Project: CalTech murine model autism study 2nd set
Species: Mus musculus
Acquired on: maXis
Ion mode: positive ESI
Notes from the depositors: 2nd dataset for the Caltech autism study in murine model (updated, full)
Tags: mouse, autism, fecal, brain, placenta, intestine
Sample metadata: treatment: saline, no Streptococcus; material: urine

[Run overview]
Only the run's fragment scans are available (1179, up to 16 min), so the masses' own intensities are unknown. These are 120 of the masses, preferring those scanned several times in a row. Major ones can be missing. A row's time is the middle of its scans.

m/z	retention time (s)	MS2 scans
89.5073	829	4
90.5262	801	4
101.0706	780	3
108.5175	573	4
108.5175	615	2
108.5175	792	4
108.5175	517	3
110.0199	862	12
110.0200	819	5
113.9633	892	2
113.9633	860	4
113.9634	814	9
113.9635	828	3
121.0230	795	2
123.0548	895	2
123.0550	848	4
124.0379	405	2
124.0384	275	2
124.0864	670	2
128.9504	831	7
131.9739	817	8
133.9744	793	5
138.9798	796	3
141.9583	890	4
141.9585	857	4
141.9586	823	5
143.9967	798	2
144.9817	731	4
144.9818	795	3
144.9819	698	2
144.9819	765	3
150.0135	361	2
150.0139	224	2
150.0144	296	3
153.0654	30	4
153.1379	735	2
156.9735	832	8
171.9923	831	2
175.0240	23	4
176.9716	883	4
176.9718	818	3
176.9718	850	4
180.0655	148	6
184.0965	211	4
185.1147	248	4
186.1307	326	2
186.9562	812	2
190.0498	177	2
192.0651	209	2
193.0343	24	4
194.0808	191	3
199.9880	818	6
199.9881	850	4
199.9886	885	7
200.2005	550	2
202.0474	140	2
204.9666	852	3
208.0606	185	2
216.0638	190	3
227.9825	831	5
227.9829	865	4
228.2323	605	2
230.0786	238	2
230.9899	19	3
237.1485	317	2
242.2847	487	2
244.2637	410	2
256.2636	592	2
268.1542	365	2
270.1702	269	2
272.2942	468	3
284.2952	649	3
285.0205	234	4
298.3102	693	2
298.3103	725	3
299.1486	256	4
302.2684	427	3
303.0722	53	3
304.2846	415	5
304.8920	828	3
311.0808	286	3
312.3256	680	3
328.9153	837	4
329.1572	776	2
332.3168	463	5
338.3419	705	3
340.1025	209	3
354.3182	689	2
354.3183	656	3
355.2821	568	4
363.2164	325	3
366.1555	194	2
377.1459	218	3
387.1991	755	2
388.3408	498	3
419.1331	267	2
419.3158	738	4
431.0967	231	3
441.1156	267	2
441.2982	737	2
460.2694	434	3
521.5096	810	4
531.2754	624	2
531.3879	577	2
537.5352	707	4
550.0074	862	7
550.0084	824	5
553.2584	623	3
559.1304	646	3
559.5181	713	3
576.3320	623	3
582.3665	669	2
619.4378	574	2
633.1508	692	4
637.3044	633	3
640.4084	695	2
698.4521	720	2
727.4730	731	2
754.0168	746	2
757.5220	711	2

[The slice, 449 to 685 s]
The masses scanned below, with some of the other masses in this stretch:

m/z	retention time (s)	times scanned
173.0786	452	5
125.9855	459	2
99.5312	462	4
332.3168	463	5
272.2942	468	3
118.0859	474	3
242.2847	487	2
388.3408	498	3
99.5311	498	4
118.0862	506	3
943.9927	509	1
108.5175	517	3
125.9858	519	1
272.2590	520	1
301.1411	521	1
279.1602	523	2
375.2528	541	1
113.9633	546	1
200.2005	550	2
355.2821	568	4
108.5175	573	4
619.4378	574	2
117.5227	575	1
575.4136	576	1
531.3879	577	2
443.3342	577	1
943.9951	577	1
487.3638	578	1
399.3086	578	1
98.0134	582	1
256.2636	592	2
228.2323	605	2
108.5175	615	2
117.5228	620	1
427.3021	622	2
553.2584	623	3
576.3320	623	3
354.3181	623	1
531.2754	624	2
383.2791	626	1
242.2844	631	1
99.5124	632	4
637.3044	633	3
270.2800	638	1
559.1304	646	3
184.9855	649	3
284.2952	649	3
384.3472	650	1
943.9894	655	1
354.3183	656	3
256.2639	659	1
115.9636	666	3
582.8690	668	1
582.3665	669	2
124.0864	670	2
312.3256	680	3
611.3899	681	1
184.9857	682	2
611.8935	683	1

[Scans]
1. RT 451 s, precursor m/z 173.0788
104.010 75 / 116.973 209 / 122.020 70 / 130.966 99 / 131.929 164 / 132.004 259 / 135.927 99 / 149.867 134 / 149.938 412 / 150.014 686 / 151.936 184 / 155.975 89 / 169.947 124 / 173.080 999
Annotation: Ion formula probably C6H14NaO4+. This spectrum alone may not be enough to confirm it. Much of the strong signal is not assigned to this ion.

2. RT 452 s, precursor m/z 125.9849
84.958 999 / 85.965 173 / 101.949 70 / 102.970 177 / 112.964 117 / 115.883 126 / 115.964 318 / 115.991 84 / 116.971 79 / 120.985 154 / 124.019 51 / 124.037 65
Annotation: Reads as calcium adduct ion (CaC3H4NO2+). Estimated probability 0.89.

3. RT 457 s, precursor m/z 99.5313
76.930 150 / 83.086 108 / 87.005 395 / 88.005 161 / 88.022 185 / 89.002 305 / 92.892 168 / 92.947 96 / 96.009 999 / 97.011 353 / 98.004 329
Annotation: Unassigned.

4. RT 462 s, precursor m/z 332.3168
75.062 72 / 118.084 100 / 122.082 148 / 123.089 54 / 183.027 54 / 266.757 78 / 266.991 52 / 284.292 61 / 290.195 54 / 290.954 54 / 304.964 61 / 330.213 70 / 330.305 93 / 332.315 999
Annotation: Ion formula probably C19H42NO3+. A better scan would help confirm this.

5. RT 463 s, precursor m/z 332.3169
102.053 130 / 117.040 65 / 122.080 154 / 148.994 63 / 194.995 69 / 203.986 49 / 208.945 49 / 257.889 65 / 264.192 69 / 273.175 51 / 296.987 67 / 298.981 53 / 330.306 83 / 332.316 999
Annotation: Ion formula probably C19H42NO3+. A better scan would help confirm this.

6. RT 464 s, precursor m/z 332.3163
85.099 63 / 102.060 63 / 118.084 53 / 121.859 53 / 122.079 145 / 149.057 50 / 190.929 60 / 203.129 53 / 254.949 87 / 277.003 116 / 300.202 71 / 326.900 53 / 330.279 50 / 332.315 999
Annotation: Ion formula probably C19H42NO3+. A better scan would help confirm this.

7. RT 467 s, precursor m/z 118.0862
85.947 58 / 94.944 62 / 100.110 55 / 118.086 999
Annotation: Composition C5H12NO2+; not identified further.

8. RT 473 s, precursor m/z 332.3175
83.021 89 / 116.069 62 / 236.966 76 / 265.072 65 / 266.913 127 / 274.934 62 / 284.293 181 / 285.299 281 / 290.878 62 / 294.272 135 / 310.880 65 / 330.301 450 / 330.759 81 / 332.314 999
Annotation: Ion formula probably C19H42NO3+. A better scan would help confirm this.

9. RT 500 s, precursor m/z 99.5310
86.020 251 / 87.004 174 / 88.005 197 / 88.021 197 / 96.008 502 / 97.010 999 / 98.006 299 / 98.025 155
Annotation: Unassigned.

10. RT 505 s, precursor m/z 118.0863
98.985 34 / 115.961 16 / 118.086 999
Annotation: Ion formula probably C5H12NO2+. A better scan would help confirm this.

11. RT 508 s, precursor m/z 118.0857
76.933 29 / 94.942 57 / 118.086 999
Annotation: Ion formula probably C5H12NO2+. A better scan would help confirm this.

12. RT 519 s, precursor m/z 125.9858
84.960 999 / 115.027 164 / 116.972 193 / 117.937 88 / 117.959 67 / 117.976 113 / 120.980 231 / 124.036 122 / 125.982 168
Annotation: Reads as inorganic or metal-containing ion. Estimated probability 0.80.

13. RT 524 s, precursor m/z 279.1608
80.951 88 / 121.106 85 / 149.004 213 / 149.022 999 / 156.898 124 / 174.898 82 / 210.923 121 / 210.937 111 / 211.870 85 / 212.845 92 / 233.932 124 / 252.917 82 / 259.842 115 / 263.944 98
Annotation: Ion formula probably C16H23O4+.

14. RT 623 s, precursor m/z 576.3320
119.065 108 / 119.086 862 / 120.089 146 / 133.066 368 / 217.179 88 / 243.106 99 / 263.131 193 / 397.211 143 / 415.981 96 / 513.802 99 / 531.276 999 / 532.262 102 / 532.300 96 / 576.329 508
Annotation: Losses from the precursor: C2H7N to 531.276.

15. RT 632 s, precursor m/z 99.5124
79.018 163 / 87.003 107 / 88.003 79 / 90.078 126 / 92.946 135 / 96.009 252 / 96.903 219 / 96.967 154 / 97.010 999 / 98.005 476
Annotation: Unassigned.

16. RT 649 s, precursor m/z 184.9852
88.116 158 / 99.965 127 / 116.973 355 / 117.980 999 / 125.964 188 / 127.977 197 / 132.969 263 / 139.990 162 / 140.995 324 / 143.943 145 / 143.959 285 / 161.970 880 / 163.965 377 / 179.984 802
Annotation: Reads as inorganic or metal-containing ion. Estimated probability 0.80.

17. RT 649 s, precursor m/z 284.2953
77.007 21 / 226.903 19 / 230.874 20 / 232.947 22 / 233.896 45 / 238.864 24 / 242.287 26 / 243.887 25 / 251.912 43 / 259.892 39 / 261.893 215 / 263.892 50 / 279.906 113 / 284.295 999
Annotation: Ion formula probably C18H38NO+.

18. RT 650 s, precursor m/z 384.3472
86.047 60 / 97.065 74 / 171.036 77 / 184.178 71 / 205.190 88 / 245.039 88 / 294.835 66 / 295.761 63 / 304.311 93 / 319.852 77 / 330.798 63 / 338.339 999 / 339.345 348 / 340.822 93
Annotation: Composition C23H46NO3+; not identified further.

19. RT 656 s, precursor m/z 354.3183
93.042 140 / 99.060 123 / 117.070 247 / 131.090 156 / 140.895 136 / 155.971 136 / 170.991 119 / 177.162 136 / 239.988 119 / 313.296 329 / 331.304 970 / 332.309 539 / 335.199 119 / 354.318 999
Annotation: Unknown.

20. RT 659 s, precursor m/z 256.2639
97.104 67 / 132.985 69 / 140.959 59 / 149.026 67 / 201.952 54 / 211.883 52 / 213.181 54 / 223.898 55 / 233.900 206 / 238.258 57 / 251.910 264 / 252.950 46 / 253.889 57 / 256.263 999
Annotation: Ion formula probably C16H34NO+. A better scan would help confirm this.

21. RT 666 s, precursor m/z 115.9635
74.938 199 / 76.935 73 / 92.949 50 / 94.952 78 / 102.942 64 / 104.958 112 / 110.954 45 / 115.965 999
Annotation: Reads as inorganic or metal-containing ion. A better scan would help confirm this. Estimated probability 0.76.

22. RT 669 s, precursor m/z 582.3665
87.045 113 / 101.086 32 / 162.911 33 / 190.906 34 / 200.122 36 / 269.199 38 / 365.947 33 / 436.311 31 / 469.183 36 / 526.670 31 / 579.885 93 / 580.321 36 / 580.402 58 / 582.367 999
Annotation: Losses from the precursor: C6H10O4 to 436.311.

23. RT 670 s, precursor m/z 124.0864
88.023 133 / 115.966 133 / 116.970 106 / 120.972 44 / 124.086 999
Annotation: Ion formula probably C6H10N3+.

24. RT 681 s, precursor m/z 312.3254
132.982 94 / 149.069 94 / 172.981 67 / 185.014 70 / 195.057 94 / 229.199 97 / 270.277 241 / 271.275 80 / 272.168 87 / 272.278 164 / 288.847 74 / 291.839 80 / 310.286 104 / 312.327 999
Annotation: Ion formula probably C20H42NO+. A better scan would help confirm this.

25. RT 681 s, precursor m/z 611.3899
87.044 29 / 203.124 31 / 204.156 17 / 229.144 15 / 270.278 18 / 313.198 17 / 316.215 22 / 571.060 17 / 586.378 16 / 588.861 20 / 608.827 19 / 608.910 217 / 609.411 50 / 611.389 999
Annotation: Not annotated.

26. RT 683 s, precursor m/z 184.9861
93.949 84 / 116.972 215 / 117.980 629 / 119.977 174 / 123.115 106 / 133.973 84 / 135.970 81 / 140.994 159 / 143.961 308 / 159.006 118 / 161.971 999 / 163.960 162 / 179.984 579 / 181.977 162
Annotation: Reads as inorganic or metal-containing ion. Estimated probability 0.80.

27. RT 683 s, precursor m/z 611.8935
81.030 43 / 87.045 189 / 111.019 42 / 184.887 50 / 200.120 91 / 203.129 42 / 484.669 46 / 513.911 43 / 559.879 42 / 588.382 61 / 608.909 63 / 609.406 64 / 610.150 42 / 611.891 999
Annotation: No annotation.

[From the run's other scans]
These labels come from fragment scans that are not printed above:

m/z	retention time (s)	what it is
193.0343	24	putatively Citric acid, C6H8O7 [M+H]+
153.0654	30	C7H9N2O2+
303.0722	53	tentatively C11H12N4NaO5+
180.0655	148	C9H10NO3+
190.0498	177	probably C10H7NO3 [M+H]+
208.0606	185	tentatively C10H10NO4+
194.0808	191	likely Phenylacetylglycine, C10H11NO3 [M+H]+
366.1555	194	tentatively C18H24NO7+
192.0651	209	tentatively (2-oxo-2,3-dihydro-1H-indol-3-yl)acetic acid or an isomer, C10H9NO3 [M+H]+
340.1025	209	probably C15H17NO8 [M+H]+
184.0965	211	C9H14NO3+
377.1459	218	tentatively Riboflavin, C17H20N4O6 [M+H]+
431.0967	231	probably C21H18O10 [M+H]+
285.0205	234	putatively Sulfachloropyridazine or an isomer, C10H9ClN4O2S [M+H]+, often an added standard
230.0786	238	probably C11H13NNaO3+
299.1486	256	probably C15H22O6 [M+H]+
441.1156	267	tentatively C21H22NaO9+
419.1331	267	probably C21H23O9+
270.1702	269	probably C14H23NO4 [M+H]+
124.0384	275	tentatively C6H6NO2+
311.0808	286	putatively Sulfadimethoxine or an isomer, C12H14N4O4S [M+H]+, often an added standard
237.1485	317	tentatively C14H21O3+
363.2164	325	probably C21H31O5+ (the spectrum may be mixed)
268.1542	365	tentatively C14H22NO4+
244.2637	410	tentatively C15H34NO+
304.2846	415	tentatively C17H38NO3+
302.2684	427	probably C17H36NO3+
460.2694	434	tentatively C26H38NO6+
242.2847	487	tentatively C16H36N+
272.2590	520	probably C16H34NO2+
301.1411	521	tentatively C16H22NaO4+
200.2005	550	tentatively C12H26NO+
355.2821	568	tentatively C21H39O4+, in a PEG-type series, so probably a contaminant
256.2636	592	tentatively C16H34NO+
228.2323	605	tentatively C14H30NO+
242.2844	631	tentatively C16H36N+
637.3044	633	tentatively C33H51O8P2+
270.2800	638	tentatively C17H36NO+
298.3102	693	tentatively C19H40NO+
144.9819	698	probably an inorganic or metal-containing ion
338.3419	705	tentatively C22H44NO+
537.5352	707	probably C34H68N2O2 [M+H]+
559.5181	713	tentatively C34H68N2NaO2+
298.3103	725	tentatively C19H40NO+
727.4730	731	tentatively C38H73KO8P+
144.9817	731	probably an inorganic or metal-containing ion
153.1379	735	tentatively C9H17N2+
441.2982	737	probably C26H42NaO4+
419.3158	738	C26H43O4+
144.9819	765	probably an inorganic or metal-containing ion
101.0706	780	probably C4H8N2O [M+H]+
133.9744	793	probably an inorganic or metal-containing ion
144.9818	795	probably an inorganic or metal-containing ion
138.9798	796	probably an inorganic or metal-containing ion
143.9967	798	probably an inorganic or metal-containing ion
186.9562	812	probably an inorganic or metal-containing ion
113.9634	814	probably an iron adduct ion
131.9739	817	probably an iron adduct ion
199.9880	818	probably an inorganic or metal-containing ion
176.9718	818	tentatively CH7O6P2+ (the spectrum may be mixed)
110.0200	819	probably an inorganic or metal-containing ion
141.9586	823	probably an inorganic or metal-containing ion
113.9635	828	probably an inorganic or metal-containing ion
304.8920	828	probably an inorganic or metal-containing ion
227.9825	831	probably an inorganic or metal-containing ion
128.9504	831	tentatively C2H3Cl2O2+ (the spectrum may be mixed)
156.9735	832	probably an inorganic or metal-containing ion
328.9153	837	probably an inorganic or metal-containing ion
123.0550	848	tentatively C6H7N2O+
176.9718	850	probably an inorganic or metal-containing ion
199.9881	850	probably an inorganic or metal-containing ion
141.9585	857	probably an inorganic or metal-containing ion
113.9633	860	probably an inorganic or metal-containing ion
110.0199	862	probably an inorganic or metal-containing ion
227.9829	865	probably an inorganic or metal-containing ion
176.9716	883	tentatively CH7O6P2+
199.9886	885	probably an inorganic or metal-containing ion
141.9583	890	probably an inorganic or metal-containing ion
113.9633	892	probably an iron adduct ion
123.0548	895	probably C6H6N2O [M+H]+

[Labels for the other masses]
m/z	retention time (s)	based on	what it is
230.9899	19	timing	probably [M+K]+ of the molecule that gives 193.0343 (putatively Citric acid)
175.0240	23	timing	probably [M+H-H2O]+ of the molecule that gives 193.0343 (putatively Citric acid)
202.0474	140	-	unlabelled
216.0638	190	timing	probably [M+Na]+ of the molecule that gives 194.0808 (likely Phenylacetylglycine)
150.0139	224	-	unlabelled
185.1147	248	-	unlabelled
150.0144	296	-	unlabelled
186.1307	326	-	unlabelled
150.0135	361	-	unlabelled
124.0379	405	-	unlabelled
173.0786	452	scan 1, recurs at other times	tentatively C6H14NaO4+ (the spectrum may be mixed) (perhaps background, or a peak's tail)
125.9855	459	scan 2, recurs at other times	probably a calcium adduct ion (perhaps background, or a peak's tail)
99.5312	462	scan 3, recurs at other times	unlabelled (perhaps background, or a peak's tail)
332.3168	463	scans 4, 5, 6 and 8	tentatively C19H42NO3+
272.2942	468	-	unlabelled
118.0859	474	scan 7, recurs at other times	probably C5H12NO2+ (perhaps background, or a peak's tail)
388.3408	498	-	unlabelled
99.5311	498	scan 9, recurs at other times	unlabelled (perhaps background, or a peak's tail)
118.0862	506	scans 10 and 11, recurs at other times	tentatively C5H12NO2+ (perhaps background, or a peak's tail)
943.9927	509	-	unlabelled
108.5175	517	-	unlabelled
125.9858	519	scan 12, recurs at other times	probably an inorganic or metal-containing ion (perhaps background, or a peak's tail)
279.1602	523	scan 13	tentatively C16H23O4+
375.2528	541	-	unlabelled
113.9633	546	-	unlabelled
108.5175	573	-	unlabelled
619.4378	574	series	likely a PEG-type polymer or detergent, in a series with steps of C2H4O
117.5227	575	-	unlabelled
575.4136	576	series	likely a PEG-type polymer or detergent, in a series with steps of C2H4O
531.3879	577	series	likely a PEG-type polymer or detergent, in a series with steps of C2H4O
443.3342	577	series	likely a PEG-type polymer or detergent, in a series with steps of C2H4O
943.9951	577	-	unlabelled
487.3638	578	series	likely a PEG-type polymer or detergent, in a series with steps of C2H4O
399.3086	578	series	likely a PEG-type polymer or detergent, in a series with steps of C2H4O
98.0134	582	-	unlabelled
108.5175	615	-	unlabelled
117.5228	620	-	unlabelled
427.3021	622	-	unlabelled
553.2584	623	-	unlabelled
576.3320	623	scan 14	unlabelled
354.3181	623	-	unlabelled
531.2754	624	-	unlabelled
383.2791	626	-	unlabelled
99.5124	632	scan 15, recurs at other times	unlabelled (perhaps background, or a peak's tail)
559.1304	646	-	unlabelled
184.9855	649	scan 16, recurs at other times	probably an inorganic or metal-containing ion (perhaps background, or a peak's tail)
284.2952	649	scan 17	tentatively C18H38NO+
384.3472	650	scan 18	probably C23H46NO3+
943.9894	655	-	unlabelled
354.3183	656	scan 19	unlabelled
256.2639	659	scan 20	tentatively C16H34NO+
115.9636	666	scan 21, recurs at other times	probably an inorganic or metal-containing ion (perhaps background, or a peak's tail)
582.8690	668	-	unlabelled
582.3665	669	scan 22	unlabelled
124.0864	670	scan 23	tentatively C6H10N3+
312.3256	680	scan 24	tentatively C20H42NO+
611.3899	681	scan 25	unlabelled
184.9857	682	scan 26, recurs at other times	probably an inorganic or metal-containing ion (perhaps background, or a peak's tail)
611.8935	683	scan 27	unlabelled
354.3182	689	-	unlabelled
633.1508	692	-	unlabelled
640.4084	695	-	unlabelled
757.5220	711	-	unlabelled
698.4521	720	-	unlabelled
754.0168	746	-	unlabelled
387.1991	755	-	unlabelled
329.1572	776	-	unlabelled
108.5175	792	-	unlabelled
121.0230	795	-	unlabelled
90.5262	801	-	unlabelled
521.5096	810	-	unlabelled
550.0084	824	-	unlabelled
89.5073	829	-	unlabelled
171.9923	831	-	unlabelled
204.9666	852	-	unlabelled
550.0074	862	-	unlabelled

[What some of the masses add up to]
- At 24 s, 3 masses probably come from one molecule, putatively Citric acid (C6H8O7): 193.0343 [M+H]+, 230.9899 [M+K]+ and 175.0240 [M+H-H2O]+.
- At 191 s, 2 masses probably come from one molecule, likely Phenylacetylglycine (C10H11NO3): 194.0808 [M+H]+ and 216.0638 [M+Na]+.